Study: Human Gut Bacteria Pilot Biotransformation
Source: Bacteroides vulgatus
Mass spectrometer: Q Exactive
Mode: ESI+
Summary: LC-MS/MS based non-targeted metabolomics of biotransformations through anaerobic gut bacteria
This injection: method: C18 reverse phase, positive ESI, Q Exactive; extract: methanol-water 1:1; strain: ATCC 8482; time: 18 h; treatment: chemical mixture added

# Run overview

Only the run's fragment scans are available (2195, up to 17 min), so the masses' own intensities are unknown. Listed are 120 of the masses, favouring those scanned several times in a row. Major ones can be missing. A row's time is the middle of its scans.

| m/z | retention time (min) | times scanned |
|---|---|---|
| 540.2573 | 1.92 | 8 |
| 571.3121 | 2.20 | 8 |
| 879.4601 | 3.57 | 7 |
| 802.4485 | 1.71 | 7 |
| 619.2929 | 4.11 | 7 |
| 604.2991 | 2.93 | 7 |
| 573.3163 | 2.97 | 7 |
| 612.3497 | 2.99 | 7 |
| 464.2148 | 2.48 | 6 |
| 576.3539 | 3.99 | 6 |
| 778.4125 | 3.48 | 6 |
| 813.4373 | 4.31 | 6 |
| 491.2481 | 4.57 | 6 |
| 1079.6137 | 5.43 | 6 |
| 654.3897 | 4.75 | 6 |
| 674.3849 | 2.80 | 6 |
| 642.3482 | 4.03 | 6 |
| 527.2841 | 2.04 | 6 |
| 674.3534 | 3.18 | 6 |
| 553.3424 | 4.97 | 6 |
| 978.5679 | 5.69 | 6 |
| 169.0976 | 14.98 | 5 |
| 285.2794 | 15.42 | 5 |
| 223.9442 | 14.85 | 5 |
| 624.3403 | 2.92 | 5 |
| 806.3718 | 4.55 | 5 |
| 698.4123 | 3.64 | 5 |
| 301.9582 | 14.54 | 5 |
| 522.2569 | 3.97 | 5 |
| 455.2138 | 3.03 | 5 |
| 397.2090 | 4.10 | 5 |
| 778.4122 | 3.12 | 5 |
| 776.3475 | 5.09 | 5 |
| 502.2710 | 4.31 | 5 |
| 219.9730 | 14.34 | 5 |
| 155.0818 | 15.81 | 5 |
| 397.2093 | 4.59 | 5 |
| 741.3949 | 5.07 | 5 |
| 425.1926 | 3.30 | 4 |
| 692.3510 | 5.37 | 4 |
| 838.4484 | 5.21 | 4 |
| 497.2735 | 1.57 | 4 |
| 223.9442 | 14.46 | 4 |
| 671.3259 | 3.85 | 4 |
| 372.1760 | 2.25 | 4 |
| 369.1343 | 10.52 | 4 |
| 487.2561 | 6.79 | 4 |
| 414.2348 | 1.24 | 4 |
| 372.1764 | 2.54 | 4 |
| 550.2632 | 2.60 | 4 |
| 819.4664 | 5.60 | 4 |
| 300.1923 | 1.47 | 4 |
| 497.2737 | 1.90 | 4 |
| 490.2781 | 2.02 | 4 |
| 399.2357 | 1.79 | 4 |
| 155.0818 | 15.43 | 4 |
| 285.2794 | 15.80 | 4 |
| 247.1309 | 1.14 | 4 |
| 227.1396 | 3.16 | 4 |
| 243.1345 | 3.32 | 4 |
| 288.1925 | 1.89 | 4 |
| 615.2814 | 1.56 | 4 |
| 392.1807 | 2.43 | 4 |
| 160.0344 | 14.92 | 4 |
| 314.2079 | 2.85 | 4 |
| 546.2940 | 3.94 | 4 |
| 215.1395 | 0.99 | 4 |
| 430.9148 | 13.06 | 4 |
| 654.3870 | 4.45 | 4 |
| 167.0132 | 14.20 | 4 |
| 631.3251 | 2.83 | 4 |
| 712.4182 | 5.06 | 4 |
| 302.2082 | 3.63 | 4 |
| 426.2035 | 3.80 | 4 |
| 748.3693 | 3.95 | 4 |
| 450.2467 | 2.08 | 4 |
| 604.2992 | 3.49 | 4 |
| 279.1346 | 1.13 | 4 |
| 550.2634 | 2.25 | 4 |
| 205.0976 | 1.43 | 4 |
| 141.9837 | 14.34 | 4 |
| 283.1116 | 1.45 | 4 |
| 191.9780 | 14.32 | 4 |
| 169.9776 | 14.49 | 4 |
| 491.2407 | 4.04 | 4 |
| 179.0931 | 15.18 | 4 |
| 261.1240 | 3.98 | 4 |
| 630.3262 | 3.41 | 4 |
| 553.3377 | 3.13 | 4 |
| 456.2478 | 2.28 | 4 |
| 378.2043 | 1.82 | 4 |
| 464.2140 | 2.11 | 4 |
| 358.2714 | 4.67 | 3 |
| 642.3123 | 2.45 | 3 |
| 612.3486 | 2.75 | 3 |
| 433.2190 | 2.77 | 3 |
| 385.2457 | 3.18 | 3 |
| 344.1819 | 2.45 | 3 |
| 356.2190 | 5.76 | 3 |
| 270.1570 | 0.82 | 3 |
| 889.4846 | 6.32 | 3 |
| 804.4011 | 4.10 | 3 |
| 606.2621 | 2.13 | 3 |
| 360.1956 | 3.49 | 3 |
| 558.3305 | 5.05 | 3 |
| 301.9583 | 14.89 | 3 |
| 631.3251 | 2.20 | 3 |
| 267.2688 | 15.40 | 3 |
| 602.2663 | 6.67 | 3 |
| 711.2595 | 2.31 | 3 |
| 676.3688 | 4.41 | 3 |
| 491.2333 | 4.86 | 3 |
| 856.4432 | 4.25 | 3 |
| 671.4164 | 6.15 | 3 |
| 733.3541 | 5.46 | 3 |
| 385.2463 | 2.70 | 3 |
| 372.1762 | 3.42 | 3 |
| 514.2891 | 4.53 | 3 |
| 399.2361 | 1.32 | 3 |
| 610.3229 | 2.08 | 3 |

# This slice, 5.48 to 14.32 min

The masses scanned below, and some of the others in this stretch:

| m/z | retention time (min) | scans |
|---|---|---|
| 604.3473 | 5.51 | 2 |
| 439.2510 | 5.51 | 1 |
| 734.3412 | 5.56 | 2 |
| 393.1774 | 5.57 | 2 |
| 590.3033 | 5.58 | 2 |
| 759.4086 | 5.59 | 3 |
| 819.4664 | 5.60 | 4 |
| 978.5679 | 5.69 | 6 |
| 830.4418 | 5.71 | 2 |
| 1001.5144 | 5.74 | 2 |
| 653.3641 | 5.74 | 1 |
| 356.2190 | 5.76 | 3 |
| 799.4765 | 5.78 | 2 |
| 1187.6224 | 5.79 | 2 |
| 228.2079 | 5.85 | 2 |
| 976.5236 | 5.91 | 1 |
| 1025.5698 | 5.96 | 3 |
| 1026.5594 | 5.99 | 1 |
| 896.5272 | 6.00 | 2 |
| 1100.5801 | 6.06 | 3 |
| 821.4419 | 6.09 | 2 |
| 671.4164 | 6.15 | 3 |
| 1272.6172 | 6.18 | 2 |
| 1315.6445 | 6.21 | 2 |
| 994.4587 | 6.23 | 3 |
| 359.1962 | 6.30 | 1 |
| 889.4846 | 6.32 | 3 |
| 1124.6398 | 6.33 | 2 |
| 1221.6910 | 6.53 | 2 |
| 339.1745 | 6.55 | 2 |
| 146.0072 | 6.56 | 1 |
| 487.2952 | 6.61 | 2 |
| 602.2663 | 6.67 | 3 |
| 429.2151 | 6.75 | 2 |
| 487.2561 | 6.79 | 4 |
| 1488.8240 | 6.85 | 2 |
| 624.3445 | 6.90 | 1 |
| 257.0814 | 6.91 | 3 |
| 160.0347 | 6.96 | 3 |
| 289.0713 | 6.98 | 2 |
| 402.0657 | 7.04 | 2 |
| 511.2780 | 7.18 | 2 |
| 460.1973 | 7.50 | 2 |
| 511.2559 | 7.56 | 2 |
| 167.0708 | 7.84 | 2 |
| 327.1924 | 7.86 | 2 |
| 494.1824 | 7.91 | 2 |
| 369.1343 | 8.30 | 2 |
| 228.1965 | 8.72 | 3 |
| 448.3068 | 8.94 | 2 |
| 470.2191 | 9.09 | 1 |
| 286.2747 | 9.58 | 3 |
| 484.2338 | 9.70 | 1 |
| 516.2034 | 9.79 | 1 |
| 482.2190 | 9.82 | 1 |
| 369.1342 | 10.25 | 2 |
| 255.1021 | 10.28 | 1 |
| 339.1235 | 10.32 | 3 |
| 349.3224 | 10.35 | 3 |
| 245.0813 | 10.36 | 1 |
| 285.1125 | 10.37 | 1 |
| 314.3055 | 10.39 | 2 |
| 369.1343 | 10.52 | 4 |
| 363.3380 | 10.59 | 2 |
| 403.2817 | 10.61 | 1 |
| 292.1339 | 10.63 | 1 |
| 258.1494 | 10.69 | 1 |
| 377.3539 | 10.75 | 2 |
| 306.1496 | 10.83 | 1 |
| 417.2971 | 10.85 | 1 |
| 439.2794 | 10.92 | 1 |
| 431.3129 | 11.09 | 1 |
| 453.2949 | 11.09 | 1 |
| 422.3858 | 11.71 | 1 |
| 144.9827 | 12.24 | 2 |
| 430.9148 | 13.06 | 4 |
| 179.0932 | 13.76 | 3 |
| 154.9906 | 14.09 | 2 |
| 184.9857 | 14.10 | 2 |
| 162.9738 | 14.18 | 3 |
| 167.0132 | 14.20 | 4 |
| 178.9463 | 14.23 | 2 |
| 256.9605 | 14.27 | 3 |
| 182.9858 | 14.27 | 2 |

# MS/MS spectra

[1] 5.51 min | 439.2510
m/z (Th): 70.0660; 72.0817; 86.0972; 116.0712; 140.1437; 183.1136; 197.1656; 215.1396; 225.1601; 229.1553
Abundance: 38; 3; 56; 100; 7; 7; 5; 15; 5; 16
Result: Small ions: 140.1437 C9H18N+, 116.0712 C5H10NO2+, 86.0972 C5H12N+.

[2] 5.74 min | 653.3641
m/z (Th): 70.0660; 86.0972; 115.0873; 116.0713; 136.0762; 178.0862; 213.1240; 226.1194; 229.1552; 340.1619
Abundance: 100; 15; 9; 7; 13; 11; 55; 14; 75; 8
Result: Ion formula probably C29H49N8O9+. This spectrum alone may not be enough to confirm it. Confidence 0.70.
Fragment ions: 70.0660 C4H8N+ | 86.0972 C5H12N+ | 115.0873 C5H11N2O+ | 116.0713 C5H10NO2+ | 136.0762 C8H10NO+ | 178.0862 C10H12NO2+ | 213.1240 C10H17N2O3+ | 226.1194 C10H16N3O3+ | 229.1552 C11H21N2O3+

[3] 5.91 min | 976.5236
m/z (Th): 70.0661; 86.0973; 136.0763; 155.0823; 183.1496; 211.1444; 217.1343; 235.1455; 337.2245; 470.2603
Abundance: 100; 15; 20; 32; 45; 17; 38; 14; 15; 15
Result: Small ions: 155.0823 C7H11N2O2+, 136.0763 C8H10NO+.

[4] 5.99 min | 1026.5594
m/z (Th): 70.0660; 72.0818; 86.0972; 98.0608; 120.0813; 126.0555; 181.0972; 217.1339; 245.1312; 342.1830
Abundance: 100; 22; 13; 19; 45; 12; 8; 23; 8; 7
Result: Small ions: 126.0555 C6H8NO2+, 120.0813 C8H10N+, 98.0608 C5H8NO+, 86.0972 C5H12N+.

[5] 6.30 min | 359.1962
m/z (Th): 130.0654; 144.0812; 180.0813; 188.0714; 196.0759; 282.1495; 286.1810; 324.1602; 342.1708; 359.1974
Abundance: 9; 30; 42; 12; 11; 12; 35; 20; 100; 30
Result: Ion C20H27N2O4+, likely [M+H]+ of C20H26N2O4; structure open. Confidence 0.86.
Fragment ions: 130.0654 C9H8N+ | 144.0812 C10H10N+ | 180.0813 C13H10N+ | 188.0714 C11H10NO2+ | 196.0759 C13H10NO+ | 282.1495 C18H20NO2+ | 286.1810 C18H24NO2+ | 324.1602 C20H22NO3+ | 342.1708 C20H24NO4+ | 359.1974 precursor
Ranked candidates for C20H26N2O4 [M+H]+: O=C(O)CCCCCCCC1NC(C(=O)O)Cc2c1[nH]c1ccccc21 (in silico), p=17% | something else, p=83%

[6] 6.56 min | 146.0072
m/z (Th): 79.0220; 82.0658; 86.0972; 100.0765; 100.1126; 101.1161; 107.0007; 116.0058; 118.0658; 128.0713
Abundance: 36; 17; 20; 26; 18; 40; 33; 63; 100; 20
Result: No annotation.

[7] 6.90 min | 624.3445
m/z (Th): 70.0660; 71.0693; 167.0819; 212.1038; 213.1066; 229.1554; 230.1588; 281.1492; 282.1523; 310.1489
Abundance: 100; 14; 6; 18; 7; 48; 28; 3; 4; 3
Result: Ion formula probably C29H47N6O9+. What was isolated is the M+1 isotope of that ion. Confidence 0.79.

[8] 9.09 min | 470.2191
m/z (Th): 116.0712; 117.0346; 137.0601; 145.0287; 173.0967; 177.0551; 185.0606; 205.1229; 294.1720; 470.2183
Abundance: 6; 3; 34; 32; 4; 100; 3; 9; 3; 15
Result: Ion formula probably C26H32NO7+. Confidence 0.72.
Fragment ions: 116.0712 C5H10NO2+ | 137.0601 C8H9O2+ | 145.0287 C9H5O2+ | 177.0551 C10H9O3+ | 205.1229 C13H17O2+ | 470.2183 precursor

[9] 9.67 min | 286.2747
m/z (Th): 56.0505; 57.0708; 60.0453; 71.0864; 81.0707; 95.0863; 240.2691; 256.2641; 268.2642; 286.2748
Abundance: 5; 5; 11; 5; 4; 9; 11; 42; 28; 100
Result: Composition C17H36NO2+; not identified further. Confidence 1.00. Class: Organooxygen compounds.
Fragment ions: 56.0505 C3H6N+ | 57.0708 C4H9+ | 60.0453 C2H6NO+ | 71.0864 C5H11+ | 81.0707 C6H9+ | 95.0863 C7H11+ | 240.2691 C16H34N+ | 256.2641 C16H34NO+ | 268.2642 C17H34NO+ | 286.2748 precursor

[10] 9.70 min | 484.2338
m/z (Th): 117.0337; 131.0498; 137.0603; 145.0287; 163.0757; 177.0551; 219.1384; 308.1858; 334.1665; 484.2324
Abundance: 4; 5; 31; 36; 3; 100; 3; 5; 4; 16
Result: Composition C27H34NO7+; not identified further. Confidence 0.91.
Fragment ions: 131.0498 C9H7O+ | 137.0603 C8H9O2+ | 145.0287 C9H5O2+ | 177.0551 C10H9O3+ | 308.1858 C17H26NO4+ | 334.1665 C18H24NO5+ | 484.2324 precursor

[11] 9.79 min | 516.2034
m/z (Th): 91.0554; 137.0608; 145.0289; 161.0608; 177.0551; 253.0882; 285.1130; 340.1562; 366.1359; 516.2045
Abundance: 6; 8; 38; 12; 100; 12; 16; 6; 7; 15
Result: Composition C30H30NO7+; not identified further. Confidence 0.93.
Fragment ions: 91.0554 C7H7+ | 137.0608 C8H9O2+ | 145.0289 C9H5O2+ | 161.0608 C10H9O2+ | 177.0551 C10H9O3+ | 285.1130 C17H17O4+ | 340.1562 C20H22NO4+ | 366.1359 C21H20NO5+ | 516.2045 precursor

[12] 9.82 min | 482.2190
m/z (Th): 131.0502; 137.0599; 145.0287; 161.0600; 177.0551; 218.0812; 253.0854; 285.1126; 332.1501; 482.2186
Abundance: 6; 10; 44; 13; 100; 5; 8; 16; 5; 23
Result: Composition C27H32NO7+; not identified further. Confidence 0.98.
Fragment ions: 131.0502 C9H7O+ | 137.0599 C8H9O2+ | 145.0287 C9H5O2+ | 161.0600 C10H9O2+ | 177.0551 C10H9O3+ | 218.0812 C12H12NO3+ | 285.1126 C17H17O4+ | 332.1501 C18H22NO5+ | 482.2186 precursor

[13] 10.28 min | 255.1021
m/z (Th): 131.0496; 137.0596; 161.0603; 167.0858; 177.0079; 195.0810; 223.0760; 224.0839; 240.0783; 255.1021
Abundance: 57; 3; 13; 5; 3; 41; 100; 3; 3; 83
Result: Composition C16H15O3+; not identified further. Confidence 1.00.
Fragment ions: 131.0496 C9H7O+ | 161.0603 C10H9O2+ | 167.0858 C13H11+ | 195.0810 C14H11O+ | 223.0760 C15H11O2+ | 255.1021 precursor

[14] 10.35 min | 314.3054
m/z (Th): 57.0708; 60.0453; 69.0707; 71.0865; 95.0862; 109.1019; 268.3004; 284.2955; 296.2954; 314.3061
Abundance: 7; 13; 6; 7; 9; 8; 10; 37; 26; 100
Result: Composition C19H40NO2+; not identified further. Confidence 1.00.
Fragment ions: 57.0708 C4H9+ | 60.0453 C2H6NO+ | 69.0707 C5H9+ | 71.0865 C5H11+ | 95.0862 C7H11+ | 109.1019 C8H13+ | 268.3004 C18H38N+ | 284.2955 C18H38NO+ | 296.2954 C19H38NO+ | 314.3061 precursor
Ranked candidates for C19H39NO2 [M+H]+: 2-amino-1-hydroxynonadecan-3-one, CCCCCCCCCCCCCCCCC(=O)C(N)CO, p=10% | something else, p=90%

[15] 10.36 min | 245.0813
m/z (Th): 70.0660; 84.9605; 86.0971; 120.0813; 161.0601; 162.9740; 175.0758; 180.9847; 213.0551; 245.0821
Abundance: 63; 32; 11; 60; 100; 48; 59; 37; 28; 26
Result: Precursor loses CH4O to 213.0551. Small ions: 86.0971 C5H12N+.

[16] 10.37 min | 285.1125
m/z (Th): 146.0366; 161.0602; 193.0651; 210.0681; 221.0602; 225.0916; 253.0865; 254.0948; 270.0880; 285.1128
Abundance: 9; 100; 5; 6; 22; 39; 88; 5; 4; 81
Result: Composition C17H17O4+; not identified further. Confidence 1.00.
Fragment ions: 161.0602 C10H9O2+ | 193.0651 C14H9O+ | 221.0602 C15H9O2+ | 225.0916 C15H13O2+ | 253.0865 C16H13O3+ | 285.1128 precursor

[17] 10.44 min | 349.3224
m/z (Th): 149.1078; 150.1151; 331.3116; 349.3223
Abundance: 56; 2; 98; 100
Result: Ion C22H41N2O+, likely [M+H]+ of C22H40N2O; structure open. Confidence 0.87.
Fragment ions: 149.1078 C9H13N2+ | 331.3116 C22H39N2+ | 349.3223 precursor

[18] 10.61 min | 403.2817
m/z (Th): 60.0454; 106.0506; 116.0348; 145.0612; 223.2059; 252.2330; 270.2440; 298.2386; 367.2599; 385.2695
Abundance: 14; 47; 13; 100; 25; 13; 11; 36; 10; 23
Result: Ion C20H39N2O6+, likely [M+H]+ of C20H38N2O6; structure open. Confidence 1.00. Class: Carboxylic acids and derivatives.
Fragment ions: 60.0454 C2H6NO+ | 106.0506 C3H8NO3+ | 116.0348 C4H6NO3+ | 145.0612 C5H9N2O3+ | 223.2059 C15H27O+ | 252.2330 C16H30NO+ | 270.2440 C16H32NO2+ | 298.2386 C17H32NO3+ | 367.2599 C20H35N2O4+
Ranked candidates for C20H38N2O6 [M+H]+: CC(C)CCCCCCCCCC(O)CC(=O)NCC(=O)NC(CO)C(=O)O (in silico), p=12% | CCCCCCCCCCCCC(O)CC(=O)NCC(=O)NC(CO)C(=O)O (in silico), p=6% | something else, p=82%

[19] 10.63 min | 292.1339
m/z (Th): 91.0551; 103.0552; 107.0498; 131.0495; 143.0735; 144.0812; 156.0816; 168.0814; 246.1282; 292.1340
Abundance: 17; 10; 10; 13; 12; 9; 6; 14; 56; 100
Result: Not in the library, but it fragments like 3-phenyl-2-pyrrolylpropanoic acid (O=C(O)C(Cc1ccccc1)n1cccc1) offset by +76.0313 = +C6H4. 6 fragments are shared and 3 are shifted. Formula C19H17NO2, [M+H]+. The formula is firmer than the structure.
Fragment ions: 91.0551 C7H7+ | 103.0552 C8H7+ | 107.0498 C7H7O+ | 131.0495 C9H7O+ | 144.0812 C10H10N+ | 156.0816 C11H10N+ | 168.0814 C12H10N+ | 246.1282 C18H16N+ | 292.1340 precursor

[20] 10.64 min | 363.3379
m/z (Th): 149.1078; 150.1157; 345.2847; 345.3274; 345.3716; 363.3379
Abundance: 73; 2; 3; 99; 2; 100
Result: Ion C23H43N2O+, likely [M+H]+ of C23H42N2O; structure open. Confidence 0.95.
Fragment ions: 149.1078 C9H13N2+ | 345.3274 C23H41N2+ | 363.3379 precursor

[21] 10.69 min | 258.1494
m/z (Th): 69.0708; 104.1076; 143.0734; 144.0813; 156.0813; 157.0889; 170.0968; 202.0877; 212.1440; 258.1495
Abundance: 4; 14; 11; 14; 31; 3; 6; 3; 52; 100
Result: Ion C16H20NO2+, likely [M+H]+ of C16H19NO2; structure open. Confidence 0.97. Class: Carboxylic acids and derivatives.
Fragment ions: 69.0708 C5H9+ | 104.1076 C5H14NO+ | 143.0734 C10H9N+• | 144.0813 C10H10N+ | 156.0813 C11H10N+ | 170.0968 C12H12N+ | 202.0877 C12H12NO2+ | 212.1440 C15H18N+ | 258.1495 precursor
Ranked candidates for C16H19NO2 [M+H]+: 4-methyl-2-(naphthalen-2-ylamino)pentanoic acid, CC(C)CC(Nc1ccc2ccccc2c1)C(=O)O, p=15% | something else, p=85%

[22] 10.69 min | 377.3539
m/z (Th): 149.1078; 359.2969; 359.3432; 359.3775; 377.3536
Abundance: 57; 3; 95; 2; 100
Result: Composition C24H45N2O+; not identified further. Confidence 0.97.
Fragment ions: 149.1078 C9H13N2+ | 359.3432 C24H43N2+ | 377.3536 precursor

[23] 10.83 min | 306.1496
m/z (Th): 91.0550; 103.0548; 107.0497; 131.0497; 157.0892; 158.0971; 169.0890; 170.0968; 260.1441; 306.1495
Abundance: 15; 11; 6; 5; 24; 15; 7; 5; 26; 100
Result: Ion C20H20NO2+, likely [M+H]+ of C20H19NO2; structure open. Confidence 0.98.
Fragment ions: 91.0550 C7H7+ | 103.0548 C8H7+ | 107.0497 C7H7O+ | 131.0497 C9H7O+ | 157.0892 C11H11N+• | 158.0971 C11H12N+ | 169.0890 C12H11N+• | 170.0968 C12H12N+ | 260.1441 C19H18N+ | 306.1495 precursor
Ranked candidates for C20H19NO2 [M+H]+: 2-(2-methyl-5-phenylpyrrol-1-yl)-3-phenylpropanoic acid, Cc1ccc(-c2ccccc2)n1C(Cc1ccccc1)C(=O)O, p=45% | something else, p=55%

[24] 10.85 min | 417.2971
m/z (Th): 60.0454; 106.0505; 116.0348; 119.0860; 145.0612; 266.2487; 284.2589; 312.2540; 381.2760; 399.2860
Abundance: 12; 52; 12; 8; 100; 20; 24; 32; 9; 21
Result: Ion C21H41N2O6+, likely [M+H]+ of C21H40N2O6; structure open. Confidence 0.98.
Fragment ions: 60.0454 C2H6NO+ | 106.0505 C3H8NO3+ | 116.0348 C4H6NO3+ | 119.0860 C9H11+ | 145.0612 C5H9N2O3+ | 266.2487 C17H32NO+ | 284.2589 C17H34NO2+ | 312.2540 C18H34NO3+ | 381.2760 C21H37N2O4+ | 399.2860 C21H39N2O5+
Ranked candidates for C21H40N2O6 [M+H]+: CCCCCCCCCCCCCC(O)CC(=O)NCC(=O)NC(CO)C(=O)O (in silico), p=15% | CC(C)CCCCCCCCCCC(O)CC(=O)NCC(=O)NC(CO)C(=O)O (in silico), p=6% | something else, p=79%

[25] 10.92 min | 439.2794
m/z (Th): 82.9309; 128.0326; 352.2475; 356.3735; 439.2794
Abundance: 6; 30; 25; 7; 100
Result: Elutes with scan 24, and the two masses fit one molecule, C21H40N2O6, as [M+H]+ there and [M+Na]+ here. That would make the ion C21H40N2NaO6+.
Fragment ions: 128.0326 C3H7NNaO3+ | 352.2475 C18H35NNaO4+ | 439.2794 precursor

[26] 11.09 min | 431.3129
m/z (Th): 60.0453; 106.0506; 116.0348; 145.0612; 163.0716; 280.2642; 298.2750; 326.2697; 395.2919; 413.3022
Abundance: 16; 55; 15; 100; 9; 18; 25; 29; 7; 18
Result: Ion C22H43N2O6+, likely [M+H]+ of C22H42N2O6; structure open. Confidence 0.99. Class: Carboxylic acids and derivatives.
Fragment ions: 60.0453 C2H6NO+ | 106.0506 C3H8NO3+ | 116.0348 C4H6NO3+ | 145.0612 C5H9N2O3+ | 163.0716 C5H11N2O4+ | 280.2642 C18H34NO+ | 298.2750 C18H36NO2+ | 326.2697 C19H36NO3+ | 395.2919 C22H39N2O4+ | 413.3022 C22H41N2O5+

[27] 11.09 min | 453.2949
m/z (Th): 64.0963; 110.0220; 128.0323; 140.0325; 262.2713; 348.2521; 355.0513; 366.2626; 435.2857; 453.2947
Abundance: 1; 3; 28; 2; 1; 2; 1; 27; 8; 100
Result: Comes out with scan 26, and the two masses fit one molecule, C22H42N2O6, as [M+H]+ there and [M+Na]+ here. The ion is then C22H42N2NaO6+.
Fragment ions: 110.0220 C3H5NNaO2+ | 128.0323 C3H7NNaO3+ | 140.0325 C4H7NNaO3+ | 348.2521 C19H35NNaO3+ | 366.2626 C19H37NNaO4+ | 435.2857 C22H40N2NaO5+ | 453.2947 precursor
Ranked candidates for C22H42N2O6 [M+Na]+: N-3-hydroxy-13-methyl-hexadecanoyl glycyl-serine, CC(C)CCCCCCCCCCCC(O)CC(=O)NCC(=O)NC(CO)C(=O)O, p=44% | CCCCCCCCCCCCCCC(O)CC(=O)NCC(=O)NC(CO)C(=O)O (in silico), p=5% | something else, p=51%

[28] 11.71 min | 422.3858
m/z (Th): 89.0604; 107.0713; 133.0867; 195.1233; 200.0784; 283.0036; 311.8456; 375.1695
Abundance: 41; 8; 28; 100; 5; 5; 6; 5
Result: Ion C23H52NO5+, likely [M+NH4]+ of C23H48O5; structure open. Confidence 0.92.
Fragment ions: 107.0713 C4H11O3+ | 195.1233 C8H19O5+
Ranked candidates for C23H48O5 [M+NH4]+: 2-[2-[2-(2-pentadecoxyethoxy)ethoxy]ethoxy]ethanol, CCCCCCCCCCCCCCCOCCOCCOCCOCCO, p=48% | something else, p=52%

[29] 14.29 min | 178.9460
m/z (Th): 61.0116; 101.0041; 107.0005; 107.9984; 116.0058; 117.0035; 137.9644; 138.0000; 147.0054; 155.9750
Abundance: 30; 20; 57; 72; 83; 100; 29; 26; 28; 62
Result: Reads as inorganic or metal-containing ion. This scan alone may not settle the call. Confidence 0.76.

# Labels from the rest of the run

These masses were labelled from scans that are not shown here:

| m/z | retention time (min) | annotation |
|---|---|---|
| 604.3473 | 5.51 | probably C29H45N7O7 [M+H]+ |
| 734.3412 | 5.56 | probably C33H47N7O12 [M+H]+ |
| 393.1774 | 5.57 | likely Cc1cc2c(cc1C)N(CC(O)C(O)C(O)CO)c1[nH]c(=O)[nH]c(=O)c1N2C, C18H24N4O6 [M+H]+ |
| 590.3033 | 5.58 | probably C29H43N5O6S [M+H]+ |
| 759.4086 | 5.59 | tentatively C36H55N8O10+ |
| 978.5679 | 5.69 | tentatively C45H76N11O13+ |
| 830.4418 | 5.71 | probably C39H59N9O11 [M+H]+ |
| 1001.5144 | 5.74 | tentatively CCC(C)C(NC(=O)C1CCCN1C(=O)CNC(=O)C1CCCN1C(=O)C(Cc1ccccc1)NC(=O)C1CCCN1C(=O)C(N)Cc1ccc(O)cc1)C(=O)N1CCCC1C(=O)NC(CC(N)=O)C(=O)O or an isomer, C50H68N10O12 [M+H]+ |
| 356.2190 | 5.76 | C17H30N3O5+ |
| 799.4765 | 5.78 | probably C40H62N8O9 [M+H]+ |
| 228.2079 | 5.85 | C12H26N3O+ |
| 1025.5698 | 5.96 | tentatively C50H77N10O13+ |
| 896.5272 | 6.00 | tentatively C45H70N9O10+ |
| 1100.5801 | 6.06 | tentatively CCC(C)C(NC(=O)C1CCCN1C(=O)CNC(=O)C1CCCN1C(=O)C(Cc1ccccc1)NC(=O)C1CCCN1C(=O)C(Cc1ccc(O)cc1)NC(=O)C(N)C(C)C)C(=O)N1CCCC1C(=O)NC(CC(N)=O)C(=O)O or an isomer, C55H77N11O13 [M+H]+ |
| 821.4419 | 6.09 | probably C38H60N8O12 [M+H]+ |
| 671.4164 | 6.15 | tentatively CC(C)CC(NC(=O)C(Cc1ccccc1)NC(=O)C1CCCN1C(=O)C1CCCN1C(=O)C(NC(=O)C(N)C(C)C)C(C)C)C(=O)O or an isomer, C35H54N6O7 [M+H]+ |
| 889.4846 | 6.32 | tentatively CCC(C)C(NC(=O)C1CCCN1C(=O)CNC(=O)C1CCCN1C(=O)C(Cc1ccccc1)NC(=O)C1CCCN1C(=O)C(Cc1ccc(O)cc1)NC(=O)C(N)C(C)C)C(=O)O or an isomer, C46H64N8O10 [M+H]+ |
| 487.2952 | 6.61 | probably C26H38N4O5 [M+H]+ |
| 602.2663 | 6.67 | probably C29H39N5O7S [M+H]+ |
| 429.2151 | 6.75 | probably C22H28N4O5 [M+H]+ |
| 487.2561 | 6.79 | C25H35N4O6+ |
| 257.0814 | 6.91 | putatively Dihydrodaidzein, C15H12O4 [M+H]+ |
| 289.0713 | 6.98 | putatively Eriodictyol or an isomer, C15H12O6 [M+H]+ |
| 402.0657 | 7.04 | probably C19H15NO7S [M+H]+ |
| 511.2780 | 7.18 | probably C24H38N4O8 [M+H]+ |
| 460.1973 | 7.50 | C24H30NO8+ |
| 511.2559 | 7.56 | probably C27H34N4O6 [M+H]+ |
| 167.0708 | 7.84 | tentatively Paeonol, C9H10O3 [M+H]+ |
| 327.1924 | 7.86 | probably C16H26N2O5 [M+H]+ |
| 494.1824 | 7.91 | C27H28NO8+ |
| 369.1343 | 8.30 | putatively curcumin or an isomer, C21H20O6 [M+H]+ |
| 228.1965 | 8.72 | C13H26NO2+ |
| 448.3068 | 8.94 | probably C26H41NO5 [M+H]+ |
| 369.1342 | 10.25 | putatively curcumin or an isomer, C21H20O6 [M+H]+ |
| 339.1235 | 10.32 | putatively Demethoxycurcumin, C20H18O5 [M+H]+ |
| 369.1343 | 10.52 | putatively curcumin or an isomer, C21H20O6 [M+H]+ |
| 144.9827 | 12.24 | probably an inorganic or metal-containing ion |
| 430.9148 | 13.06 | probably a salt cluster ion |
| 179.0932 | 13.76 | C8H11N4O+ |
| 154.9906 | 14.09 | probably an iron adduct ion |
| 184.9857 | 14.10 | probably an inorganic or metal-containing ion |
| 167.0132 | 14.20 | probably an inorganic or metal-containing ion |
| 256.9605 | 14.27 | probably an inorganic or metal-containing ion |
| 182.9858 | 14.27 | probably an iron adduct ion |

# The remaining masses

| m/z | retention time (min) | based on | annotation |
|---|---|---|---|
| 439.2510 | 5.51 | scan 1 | no label |
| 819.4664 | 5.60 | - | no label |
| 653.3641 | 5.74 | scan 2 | tentatively C29H49N8O9+ |
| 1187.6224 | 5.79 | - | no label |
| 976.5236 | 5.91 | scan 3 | no label |
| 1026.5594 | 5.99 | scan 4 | no label |
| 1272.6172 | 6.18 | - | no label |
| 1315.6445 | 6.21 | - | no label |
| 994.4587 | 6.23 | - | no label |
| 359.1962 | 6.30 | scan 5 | probably C20H26N2O4 [M+H]+ |
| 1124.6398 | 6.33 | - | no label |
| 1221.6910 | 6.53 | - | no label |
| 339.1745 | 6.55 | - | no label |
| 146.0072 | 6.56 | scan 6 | no label |
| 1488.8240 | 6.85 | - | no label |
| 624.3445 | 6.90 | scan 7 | perhaps an isotope peak of C29H47N6O9+ |
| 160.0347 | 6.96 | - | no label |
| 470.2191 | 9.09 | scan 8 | tentatively C26H32NO7+ |
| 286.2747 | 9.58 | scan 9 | C17H36NO2+ |
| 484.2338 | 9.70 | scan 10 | C27H34NO7+ |
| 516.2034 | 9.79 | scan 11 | C30H30NO7+ |
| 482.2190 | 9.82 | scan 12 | C27H32NO7+ |
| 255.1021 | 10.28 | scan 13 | C16H15O3+ |
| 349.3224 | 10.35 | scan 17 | probably C22H40N2O [M+H]+ |
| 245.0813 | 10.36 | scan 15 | no label |
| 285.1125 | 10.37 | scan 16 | C17H17O4+ |
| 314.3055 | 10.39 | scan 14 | C19H40NO2+ |
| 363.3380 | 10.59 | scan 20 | probably C23H42N2O [M+H]+ |
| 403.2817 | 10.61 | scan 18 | probably C20H38N2O6 [M+H]+ |
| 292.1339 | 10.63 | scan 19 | probably C19H17NO2 [M+H]+ |
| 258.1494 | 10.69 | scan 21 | probably C16H19NO2 [M+H]+ |
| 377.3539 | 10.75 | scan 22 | C24H45N2O+ |
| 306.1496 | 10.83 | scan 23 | probably C20H19NO2 [M+H]+ |
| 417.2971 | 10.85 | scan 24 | probably C21H40N2O6 [M+H]+ |
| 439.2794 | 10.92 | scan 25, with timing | probably [M+Na]+ of the molecule that gives 417.2971 (C21H40N2O6) |
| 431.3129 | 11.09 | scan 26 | probably C22H42N2O6 [M+H]+ |
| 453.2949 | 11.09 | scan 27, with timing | probably [M+Na]+ of the molecule that gives 431.3129 (C22H42N2O6) |
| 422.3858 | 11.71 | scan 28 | probably C23H48O5 [M+NH4]+ |
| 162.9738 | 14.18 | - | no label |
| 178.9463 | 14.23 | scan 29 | probably an inorganic or metal-containing ion |

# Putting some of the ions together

- At 10.85 min, 2 masses probably come from one molecule, C21H40N2O6: 417.2971 [M+H]+ and 439.2794 [M+Na]+.
- At 11.09 min, 2 masses probably come from one molecule, C22H42N2O6: 431.3129 [M+H]+ and 453.2949 [M+Na]+.